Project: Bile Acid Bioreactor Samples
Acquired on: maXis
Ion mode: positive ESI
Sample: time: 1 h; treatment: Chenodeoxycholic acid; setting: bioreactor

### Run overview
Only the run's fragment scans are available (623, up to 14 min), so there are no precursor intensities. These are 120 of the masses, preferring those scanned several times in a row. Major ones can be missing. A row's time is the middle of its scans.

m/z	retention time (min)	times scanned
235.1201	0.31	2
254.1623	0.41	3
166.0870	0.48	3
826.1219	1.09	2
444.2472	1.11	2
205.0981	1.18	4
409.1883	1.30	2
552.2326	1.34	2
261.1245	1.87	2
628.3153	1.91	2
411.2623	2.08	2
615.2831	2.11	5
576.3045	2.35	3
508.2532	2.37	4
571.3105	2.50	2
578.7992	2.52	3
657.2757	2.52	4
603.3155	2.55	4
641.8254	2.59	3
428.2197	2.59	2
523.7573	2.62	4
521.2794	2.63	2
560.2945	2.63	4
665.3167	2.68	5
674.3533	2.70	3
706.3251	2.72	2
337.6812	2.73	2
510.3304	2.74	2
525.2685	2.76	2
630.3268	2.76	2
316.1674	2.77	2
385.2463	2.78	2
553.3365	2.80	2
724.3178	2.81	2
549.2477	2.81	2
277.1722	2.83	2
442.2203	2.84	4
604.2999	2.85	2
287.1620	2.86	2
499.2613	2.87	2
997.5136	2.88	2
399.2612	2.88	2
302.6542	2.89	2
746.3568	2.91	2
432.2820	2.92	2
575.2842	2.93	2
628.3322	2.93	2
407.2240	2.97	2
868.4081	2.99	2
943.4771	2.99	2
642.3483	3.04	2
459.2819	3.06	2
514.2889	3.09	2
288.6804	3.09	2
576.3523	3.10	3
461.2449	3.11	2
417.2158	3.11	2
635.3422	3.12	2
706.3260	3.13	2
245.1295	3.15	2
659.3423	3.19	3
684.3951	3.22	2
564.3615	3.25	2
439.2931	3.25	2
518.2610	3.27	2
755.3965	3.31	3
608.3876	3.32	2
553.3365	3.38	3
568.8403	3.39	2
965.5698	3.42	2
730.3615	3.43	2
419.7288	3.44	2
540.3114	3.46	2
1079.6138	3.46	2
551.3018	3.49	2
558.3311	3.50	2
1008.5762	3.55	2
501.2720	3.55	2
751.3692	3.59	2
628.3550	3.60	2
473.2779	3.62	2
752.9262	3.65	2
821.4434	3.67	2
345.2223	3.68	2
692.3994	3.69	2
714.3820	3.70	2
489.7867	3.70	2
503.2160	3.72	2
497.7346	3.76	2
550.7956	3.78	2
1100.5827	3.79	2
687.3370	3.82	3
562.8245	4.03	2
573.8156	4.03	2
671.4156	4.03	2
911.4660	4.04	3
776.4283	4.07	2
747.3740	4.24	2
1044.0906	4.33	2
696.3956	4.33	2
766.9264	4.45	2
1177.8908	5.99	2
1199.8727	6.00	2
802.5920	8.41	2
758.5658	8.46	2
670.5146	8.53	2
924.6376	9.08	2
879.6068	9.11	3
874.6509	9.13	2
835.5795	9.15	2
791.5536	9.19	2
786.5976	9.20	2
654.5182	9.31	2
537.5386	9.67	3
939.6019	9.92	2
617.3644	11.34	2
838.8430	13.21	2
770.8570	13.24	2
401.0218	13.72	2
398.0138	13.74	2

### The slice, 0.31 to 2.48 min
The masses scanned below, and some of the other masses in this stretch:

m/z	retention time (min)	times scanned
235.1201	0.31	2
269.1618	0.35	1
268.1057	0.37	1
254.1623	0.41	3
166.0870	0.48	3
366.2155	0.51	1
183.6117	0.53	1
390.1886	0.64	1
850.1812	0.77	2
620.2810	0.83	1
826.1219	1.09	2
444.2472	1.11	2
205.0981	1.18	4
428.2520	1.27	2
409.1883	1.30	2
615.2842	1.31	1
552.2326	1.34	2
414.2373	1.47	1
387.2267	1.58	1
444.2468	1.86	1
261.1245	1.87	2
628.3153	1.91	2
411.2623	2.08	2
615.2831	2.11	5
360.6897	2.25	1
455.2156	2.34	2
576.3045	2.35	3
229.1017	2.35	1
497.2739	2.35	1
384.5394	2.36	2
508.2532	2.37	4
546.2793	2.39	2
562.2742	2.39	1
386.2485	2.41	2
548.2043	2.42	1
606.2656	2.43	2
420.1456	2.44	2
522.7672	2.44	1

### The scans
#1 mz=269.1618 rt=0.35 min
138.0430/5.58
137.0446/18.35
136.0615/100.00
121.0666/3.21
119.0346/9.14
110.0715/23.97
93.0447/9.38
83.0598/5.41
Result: C12H21N4O3+; most likely C12H20N4O3 as [M+H]+. No structure assigned. Some main peaks are unassigned, so the spectrum may be mixed.

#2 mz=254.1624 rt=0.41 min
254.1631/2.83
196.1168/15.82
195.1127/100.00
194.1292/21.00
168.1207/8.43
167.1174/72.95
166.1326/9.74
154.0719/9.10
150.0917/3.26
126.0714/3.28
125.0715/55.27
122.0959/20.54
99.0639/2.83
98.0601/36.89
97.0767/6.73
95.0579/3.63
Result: [M+H]+ of C11H19N5O2; a weak lead is Verpacamide A, NC(N)=NCCCC1NC(=O)C2CCCN2C1=O or something close to it. (p = 0.67). Class: Carboxylic acids and derivatives.
Peaks: 97.0767 = C5H9N2+; 98.0601 = C5H8NO+; 122.0959 = C8H12N+; 125.0715 = C6H9N2O+; 154.0719 = C5H8N5O+; 167.1174 = C9H15N2O+ loss of C2H5N3O; 194.1292 = C10H16N3O+ loss of CH4N2O; 195.1127 = C10H15N2O2+ loss of CH5N3; 254.1631 = C11H20N5O2+ (precursor)

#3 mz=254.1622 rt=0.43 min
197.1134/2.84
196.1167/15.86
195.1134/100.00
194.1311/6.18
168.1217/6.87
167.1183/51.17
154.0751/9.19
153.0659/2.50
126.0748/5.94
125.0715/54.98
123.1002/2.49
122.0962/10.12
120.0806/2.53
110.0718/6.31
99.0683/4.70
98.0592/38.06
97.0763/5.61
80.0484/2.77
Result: [M+H]+ of C11H19N5O2; a weak lead is Verpacamide A, NC(N)=NCCCC1NC(=O)C2CCCN2C1=O or something close to it. (p = 0.67).
Peaks: 97.0763 = C5H9N2+; 98.0592 = C5H8NO+; 110.0718 = C5H8N3+; 122.0962 = C8H12N+; 125.0715 = C6H9N2O+; 167.1183 = C9H15N2O+ loss of C2H5N3O; 195.1134 = C10H15N2O2+ loss of CH5N3

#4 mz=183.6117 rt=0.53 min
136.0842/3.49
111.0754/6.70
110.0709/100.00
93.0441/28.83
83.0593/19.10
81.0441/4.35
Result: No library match. No confident formula.

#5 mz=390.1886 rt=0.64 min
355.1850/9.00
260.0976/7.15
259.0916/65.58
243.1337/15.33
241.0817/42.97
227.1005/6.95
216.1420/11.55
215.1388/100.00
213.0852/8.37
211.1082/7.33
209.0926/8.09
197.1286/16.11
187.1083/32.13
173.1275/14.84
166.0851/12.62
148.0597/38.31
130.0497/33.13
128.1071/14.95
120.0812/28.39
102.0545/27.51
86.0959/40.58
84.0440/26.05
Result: [M+H]+ of C16H27N3O8; a weak lead is Leu-Glu-Glu, CC(C)CC(N)C(=O)NC(CCC(=O)O)C(=O)NC(CCC(=O)O)C(=O)O or something close to it. (p = 0.50).
Candidates for C16H27N3O8 [M+H]+, with the chance of each: 0.07 Leu-Glu-Glu, CC(C)CC(N)C(=O)NC(CCC(=O)O)C(=O)NC(CCC(=O)O)C(=O)O; 0.05 Ile-Glu-Glu, CCC(C)C(N)C(=O)NC(CCC(=O)O)C(=O)NC(CCC(=O)O)C(=O)O; 0.88 other
Peaks: 84.0440 = C4H6NO+; 86.0959 = C5H12N+; 102.0545 = C4H8NO2+; 120.0812 = C8H10N+; 128.1071 = C7H14NO+; 130.0497 = C5H8NO3+; 148.0597 = C5H10NO4+; 173.1275 = C8H17N2O2+; 187.1083 = C8H15N2O3+; 197.1286 = C10H17N2O2+; 209.0926 = C10H13N2O3+; 211.1082 = C10H15N2O3+; 215.1388 = C10H19N2O3+; 241.0817 = C10H13N2O5+; 243.1337 = C11H19N2O4+; 259.0916 = C10H15N2O6+

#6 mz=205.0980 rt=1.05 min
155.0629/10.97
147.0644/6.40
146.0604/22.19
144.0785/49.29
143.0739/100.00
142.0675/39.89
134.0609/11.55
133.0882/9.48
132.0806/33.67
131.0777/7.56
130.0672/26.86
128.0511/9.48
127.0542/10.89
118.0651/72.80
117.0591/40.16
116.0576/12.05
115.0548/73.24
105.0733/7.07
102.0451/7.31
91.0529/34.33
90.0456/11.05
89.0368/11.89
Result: Ion formula C11H13N2O2+; adduct and structure open. A better scan would help confirm this.

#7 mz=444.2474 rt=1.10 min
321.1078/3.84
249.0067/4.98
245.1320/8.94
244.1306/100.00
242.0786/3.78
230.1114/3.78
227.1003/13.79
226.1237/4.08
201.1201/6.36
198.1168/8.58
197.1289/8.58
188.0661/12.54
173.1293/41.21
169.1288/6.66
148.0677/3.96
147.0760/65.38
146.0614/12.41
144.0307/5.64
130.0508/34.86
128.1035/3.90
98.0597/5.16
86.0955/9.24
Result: C19H34N5O7+; most likely C19H33N5O7 as [M+H]+. No structure assigned. A better scan would help confirm this. (p = 0.91).
Candidates for C19H33N5O7 [M+H]+, with the chance of each: 0.07 CC(C)C(NC(=O)C(N)C(C)O)C(=O)N1CCCC1C(=O)NC(CCC(N)=O)C(=O)O (in silico); 0.05 CCC(C)C(NC(=O)C(N)CO)C(=O)N1CCCC1C(=O)NC(CCC(N)=O)C(=O)O (in silico); 0.88 other
Peaks: 86.0955 = C5H12N+; 98.0597 = C5H8NO+; 130.0508 = C5H8NO3+; 147.0760 = C5H11N2O3+; 173.1293 = C8H17N2O2+; 188.0661 = C6H10N3O4+; 197.1289 = C10H17N2O2+

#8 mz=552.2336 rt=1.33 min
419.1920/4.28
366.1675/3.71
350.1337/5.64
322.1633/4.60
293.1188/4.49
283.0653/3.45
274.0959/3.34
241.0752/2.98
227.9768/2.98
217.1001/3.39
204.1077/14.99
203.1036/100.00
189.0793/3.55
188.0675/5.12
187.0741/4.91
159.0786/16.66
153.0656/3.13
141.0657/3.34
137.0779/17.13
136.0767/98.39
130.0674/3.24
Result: Ion formula probably C24H34N5O10+. A better scan would help confirm this.

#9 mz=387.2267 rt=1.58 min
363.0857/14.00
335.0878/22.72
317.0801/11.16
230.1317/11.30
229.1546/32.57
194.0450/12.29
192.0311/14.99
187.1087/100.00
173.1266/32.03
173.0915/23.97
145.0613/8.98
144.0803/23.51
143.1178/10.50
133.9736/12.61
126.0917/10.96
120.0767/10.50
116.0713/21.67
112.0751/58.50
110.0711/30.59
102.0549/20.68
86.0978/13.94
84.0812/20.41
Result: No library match. No confident formula. Small ions: 173.0915 C7H13N2O3+, 144.0803 C10H10N+, 143.1178 C7H15N2O+, 126.0917 C7H12NO+, 110.0711 C5H8N3+, 102.0549 C4H8NO2+, 84.0812 C5H10N+.

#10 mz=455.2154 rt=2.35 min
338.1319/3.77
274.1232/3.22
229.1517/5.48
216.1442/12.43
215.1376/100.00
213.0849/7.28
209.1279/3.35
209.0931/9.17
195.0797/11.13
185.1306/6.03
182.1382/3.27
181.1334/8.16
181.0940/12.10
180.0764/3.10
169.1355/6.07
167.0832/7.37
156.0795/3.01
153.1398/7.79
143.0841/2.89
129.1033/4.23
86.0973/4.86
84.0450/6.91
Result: Ion formula C20H31N4O8+; adduct and structure open. A better scan would help confirm this.

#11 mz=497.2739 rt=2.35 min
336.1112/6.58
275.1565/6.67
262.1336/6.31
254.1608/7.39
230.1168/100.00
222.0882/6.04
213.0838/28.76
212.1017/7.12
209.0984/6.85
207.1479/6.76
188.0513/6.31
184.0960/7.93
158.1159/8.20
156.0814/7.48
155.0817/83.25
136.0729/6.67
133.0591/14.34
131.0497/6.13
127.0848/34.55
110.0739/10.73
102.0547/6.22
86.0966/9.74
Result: Ion formula probably C22H37N6O7+. (p = 0.70).
Candidates for C22H36N6O7 [M+H]+, with the chance of each: 0.22 CCC(C)C(NC(=O)C1CCCN1C(=O)CN)C(=O)N1CCCC1C(=O)NC(CC(N)=O)C(=O)O; 0.04 CCC(C)C(NC(=O)CNC(=O)C1CCCN1)C(=O)N1CCCC1C(=O)NC(CC(N)=O)C(=O)O (in silico); 0.74 other
Peaks: 86.0966 = C5H12N+; 102.0547 = C4H8NO2+; 131.0497 = C9H7O+; 155.0817 = C7H11N2O2+; 156.0814 = C11H10N+; 184.0960 = C9H14NO3+; 230.1168 = C14H16NO2+; 254.1608 = C11H20N5O2+; 262.1336 = C17H16N3+

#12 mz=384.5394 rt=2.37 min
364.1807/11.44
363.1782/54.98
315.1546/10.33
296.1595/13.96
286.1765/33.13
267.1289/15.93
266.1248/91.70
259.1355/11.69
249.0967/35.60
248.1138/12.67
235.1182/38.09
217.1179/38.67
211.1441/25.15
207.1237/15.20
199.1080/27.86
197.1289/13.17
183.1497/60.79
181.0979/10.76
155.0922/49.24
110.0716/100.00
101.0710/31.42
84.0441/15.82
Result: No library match. No confident formula. Small ions: 155.0922 C6H11N4O+, 110.0716 C5H8N3+, 101.0710 C4H9N2O+, 84.0441 C4H6NO+.

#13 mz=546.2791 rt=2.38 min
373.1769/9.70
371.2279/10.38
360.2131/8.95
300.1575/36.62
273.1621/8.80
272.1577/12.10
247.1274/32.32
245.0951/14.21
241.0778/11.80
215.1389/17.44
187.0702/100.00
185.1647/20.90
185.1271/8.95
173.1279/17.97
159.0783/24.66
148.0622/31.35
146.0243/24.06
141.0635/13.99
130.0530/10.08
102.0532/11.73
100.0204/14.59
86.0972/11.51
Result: Ion formula probably C23H40N5O10+. (p = 0.53).
Peaks: 86.0972 = C5H12N+; 130.0530 = C8H6N2+•; 148.0622 = C6H6N5+; 159.0783 = C9H9N3+•; 173.1279 = C8H17N2O2+; 185.1647 = C10H21N2O+; 187.0702 = C5H9N5O3+•; 215.1389 = C10H19N2O3+; 241.0778 = C5H13N4O7+; 245.0951 = C18H13O+; 360.2131 = C16H30N3O6+; 373.1769 = C20H25N2O5+

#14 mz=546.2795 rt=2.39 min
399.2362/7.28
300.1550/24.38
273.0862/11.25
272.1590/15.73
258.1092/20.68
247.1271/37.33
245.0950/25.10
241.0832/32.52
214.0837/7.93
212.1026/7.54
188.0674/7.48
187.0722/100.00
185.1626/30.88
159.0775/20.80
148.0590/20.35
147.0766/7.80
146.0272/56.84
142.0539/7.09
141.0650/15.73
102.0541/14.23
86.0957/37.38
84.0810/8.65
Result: C23H40N5O10+; most likely C23H39N5O10 as [M+H]+. No structure assigned. (p = 0.74).
Peaks: 84.0810 = C5H10N+; 86.0957 = C5H12N+; 102.0541 = C4H8NO2+; 141.0650 = C6H9N2O2+; 147.0766 = C5H11N2O3+; 187.0722 = C7H11N2O4+; 212.1026 = C9H14N3O3+; 258.1092 = C10H16N3O5+; 273.0862 = C14H13N2O4+; 300.1550 = C13H22N3O5+

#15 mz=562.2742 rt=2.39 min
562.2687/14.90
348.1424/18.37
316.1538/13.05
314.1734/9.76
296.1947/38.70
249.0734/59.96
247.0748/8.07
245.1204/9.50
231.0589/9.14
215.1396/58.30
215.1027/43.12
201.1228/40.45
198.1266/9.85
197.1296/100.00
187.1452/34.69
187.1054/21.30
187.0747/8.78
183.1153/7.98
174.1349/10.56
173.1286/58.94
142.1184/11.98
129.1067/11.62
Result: C23H40N5O11+; most likely C23H39N5O11 as [M+H]+. No structure assigned. (p = 0.92).
Peaks: 173.1286 = C8H17N2O2+; 187.0747 = C12H11O2+; 198.1266 = C14H16N+; 201.1228 = C9H17N2O3+; 215.1027 = C9H15N2O4+; 215.1396 = C10H19N2O3+; 247.0748 = C17H11O2+; 249.0734 = C11H11N3O4+•; 348.1424 = C15H24O9+•; 562.2687 = C23H40N5O11+ (precursor)

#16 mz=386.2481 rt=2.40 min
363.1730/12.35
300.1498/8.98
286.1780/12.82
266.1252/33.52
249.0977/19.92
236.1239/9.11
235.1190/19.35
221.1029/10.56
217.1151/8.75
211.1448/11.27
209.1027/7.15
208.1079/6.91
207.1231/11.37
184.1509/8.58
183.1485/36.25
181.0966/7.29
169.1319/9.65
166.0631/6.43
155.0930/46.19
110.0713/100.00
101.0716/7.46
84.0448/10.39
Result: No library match. No confident formula. Small ions: 155.0930 C6H11N4O+, 110.0713 C5H8N3+, 84.0448 C4H6NO+.

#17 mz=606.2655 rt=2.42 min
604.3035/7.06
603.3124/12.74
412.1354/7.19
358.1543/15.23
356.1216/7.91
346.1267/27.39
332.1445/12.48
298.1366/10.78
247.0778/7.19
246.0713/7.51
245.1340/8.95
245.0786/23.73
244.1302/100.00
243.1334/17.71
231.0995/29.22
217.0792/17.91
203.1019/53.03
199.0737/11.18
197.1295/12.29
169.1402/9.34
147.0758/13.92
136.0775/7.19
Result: Ion formula probably C24H40N5O13+. A better scan would help confirm this. (p = 0.71).
Peaks: 147.0758 = C5H11N2O3+; 199.0737 = C11H9N3O+•; 203.1019 = C8H15N2O4+; 231.0995 = C12H13N3O2+•; 243.1334 = C11H19N2O4+; 245.0786 = C12H11N3O3+•; 246.0713 = C8H12N3O6+; 247.0778 = C5H15N2O9+; 332.1445 = C13H22N3O7+; 346.1267 = C15H22O9+•; 412.1354 = C17H22N3O9+

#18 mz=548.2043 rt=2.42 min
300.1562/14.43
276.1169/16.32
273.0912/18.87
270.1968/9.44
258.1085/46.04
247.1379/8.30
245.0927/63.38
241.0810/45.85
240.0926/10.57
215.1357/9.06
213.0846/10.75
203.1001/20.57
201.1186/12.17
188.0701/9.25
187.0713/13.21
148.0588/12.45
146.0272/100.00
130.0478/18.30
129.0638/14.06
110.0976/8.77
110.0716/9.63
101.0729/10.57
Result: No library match. No confident formula. Small ions: 110.0716 C5H8N3+.

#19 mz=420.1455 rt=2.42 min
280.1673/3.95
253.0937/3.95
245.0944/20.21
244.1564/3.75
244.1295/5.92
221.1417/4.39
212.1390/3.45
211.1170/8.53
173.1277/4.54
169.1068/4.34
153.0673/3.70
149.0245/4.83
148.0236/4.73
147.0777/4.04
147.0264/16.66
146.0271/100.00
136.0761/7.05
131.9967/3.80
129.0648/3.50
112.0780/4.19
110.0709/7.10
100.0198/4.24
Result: C16H26N3O8S+; most likely C16H25N3O8S as [M+H]+. No structure assigned. A better scan would help confirm this. (p = 0.75).
Peaks: 110.0709 = C5H8N3+; 136.0761 = C8H10NO+; 146.0271 = C5H8NO2S+; 147.0264 = C9H7S+; 148.0236 = C4H6NO5+; 173.1277 = C8H17N2O2+; 211.1170 = C8H19O6+; 244.1295 = C10H18N3O4+; 245.0944 = C10H17N2O3S+

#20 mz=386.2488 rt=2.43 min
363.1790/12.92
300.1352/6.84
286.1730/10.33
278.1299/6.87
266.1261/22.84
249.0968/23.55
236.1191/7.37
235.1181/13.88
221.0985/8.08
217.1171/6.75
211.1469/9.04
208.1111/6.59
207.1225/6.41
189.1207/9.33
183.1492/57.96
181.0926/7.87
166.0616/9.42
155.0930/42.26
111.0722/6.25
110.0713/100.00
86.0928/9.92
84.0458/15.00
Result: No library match. No confident formula. Small ions: 155.0930 C6H11N4O+, 110.0713 C5H8N3+.

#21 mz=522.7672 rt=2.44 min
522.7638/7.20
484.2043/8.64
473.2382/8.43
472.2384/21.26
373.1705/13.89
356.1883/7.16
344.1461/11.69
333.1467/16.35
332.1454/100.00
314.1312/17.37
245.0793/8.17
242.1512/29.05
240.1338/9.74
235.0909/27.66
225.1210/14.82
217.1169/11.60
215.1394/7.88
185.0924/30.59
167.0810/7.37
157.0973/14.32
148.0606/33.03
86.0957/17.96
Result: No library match. No confident formula. Small ions: 167.0810 C8H11N2O2+, 157.0973 C7H13N2O2+, 148.0606 C5H10NO4+.

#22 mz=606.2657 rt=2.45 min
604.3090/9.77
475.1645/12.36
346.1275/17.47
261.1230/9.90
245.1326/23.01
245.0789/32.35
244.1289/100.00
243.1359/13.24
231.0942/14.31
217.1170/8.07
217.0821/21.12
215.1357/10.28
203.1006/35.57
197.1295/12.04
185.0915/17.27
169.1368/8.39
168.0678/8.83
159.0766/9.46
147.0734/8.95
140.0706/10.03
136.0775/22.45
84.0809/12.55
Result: C24H40N5O13+; most likely C24H39N5O13 as [M+H]+. No structure assigned. A better scan would help confirm this. (p = 0.85).
Peaks: 84.0809 = C5H10N+; 140.0706 = C7H10NO2+; 159.0766 = C6H11N2O3+; 185.0915 = C8H13N2O3+; 217.0821 = C8H13N2O5+; 231.0942 = C4H15N4O7+; 243.1359 = C14H17N3O+•; 244.1289 = C10H18N3O4+; 245.0789 = C12H11N3O3+•; 261.1230 = C14H17N2O3+

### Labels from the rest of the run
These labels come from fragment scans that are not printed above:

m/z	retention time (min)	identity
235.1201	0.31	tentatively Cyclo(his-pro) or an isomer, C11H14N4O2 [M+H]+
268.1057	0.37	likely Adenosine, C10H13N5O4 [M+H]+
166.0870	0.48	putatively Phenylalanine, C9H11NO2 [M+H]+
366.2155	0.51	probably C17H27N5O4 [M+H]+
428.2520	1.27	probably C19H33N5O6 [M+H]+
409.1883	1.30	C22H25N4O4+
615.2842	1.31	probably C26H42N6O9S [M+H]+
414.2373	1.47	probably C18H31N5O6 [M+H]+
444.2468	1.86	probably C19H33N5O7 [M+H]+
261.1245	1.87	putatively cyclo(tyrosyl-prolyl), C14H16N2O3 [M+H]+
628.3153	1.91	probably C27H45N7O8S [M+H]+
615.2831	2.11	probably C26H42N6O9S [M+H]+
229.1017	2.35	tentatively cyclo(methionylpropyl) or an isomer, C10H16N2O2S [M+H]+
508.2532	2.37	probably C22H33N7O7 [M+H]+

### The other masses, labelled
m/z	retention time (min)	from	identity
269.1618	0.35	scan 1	probably C12H20N4O3 [M+H]+ (the spectrum may be mixed)
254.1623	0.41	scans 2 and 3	tentatively Verpacamide A or an isomer, C11H19N5O2 [M+H]+
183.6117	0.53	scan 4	unassigned
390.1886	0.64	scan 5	tentatively Leu-Glu-Glu or an isomer, C16H27N3O8 [M+H]+
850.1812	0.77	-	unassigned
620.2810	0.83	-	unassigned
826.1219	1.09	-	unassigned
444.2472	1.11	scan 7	probably C19H33N5O7 [M+H]+
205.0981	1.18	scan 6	probably C11H13N2O2+
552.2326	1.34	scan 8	tentatively C24H34N5O10+
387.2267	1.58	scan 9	unassigned
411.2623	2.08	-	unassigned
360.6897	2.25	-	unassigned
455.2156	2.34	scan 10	probably C20H31N4O8+
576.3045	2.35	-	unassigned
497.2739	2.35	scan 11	tentatively C22H37N6O7+
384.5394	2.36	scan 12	unassigned
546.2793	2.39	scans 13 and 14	probably C23H39N5O10 [M+H]+
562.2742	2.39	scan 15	probably C23H39N5O11 [M+H]+
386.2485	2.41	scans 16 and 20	unassigned
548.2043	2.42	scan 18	unassigned
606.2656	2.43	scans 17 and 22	probably C24H39N5O13 [M+H]+
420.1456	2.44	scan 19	probably C16H25N3O8S [M+H]+
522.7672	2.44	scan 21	unassigned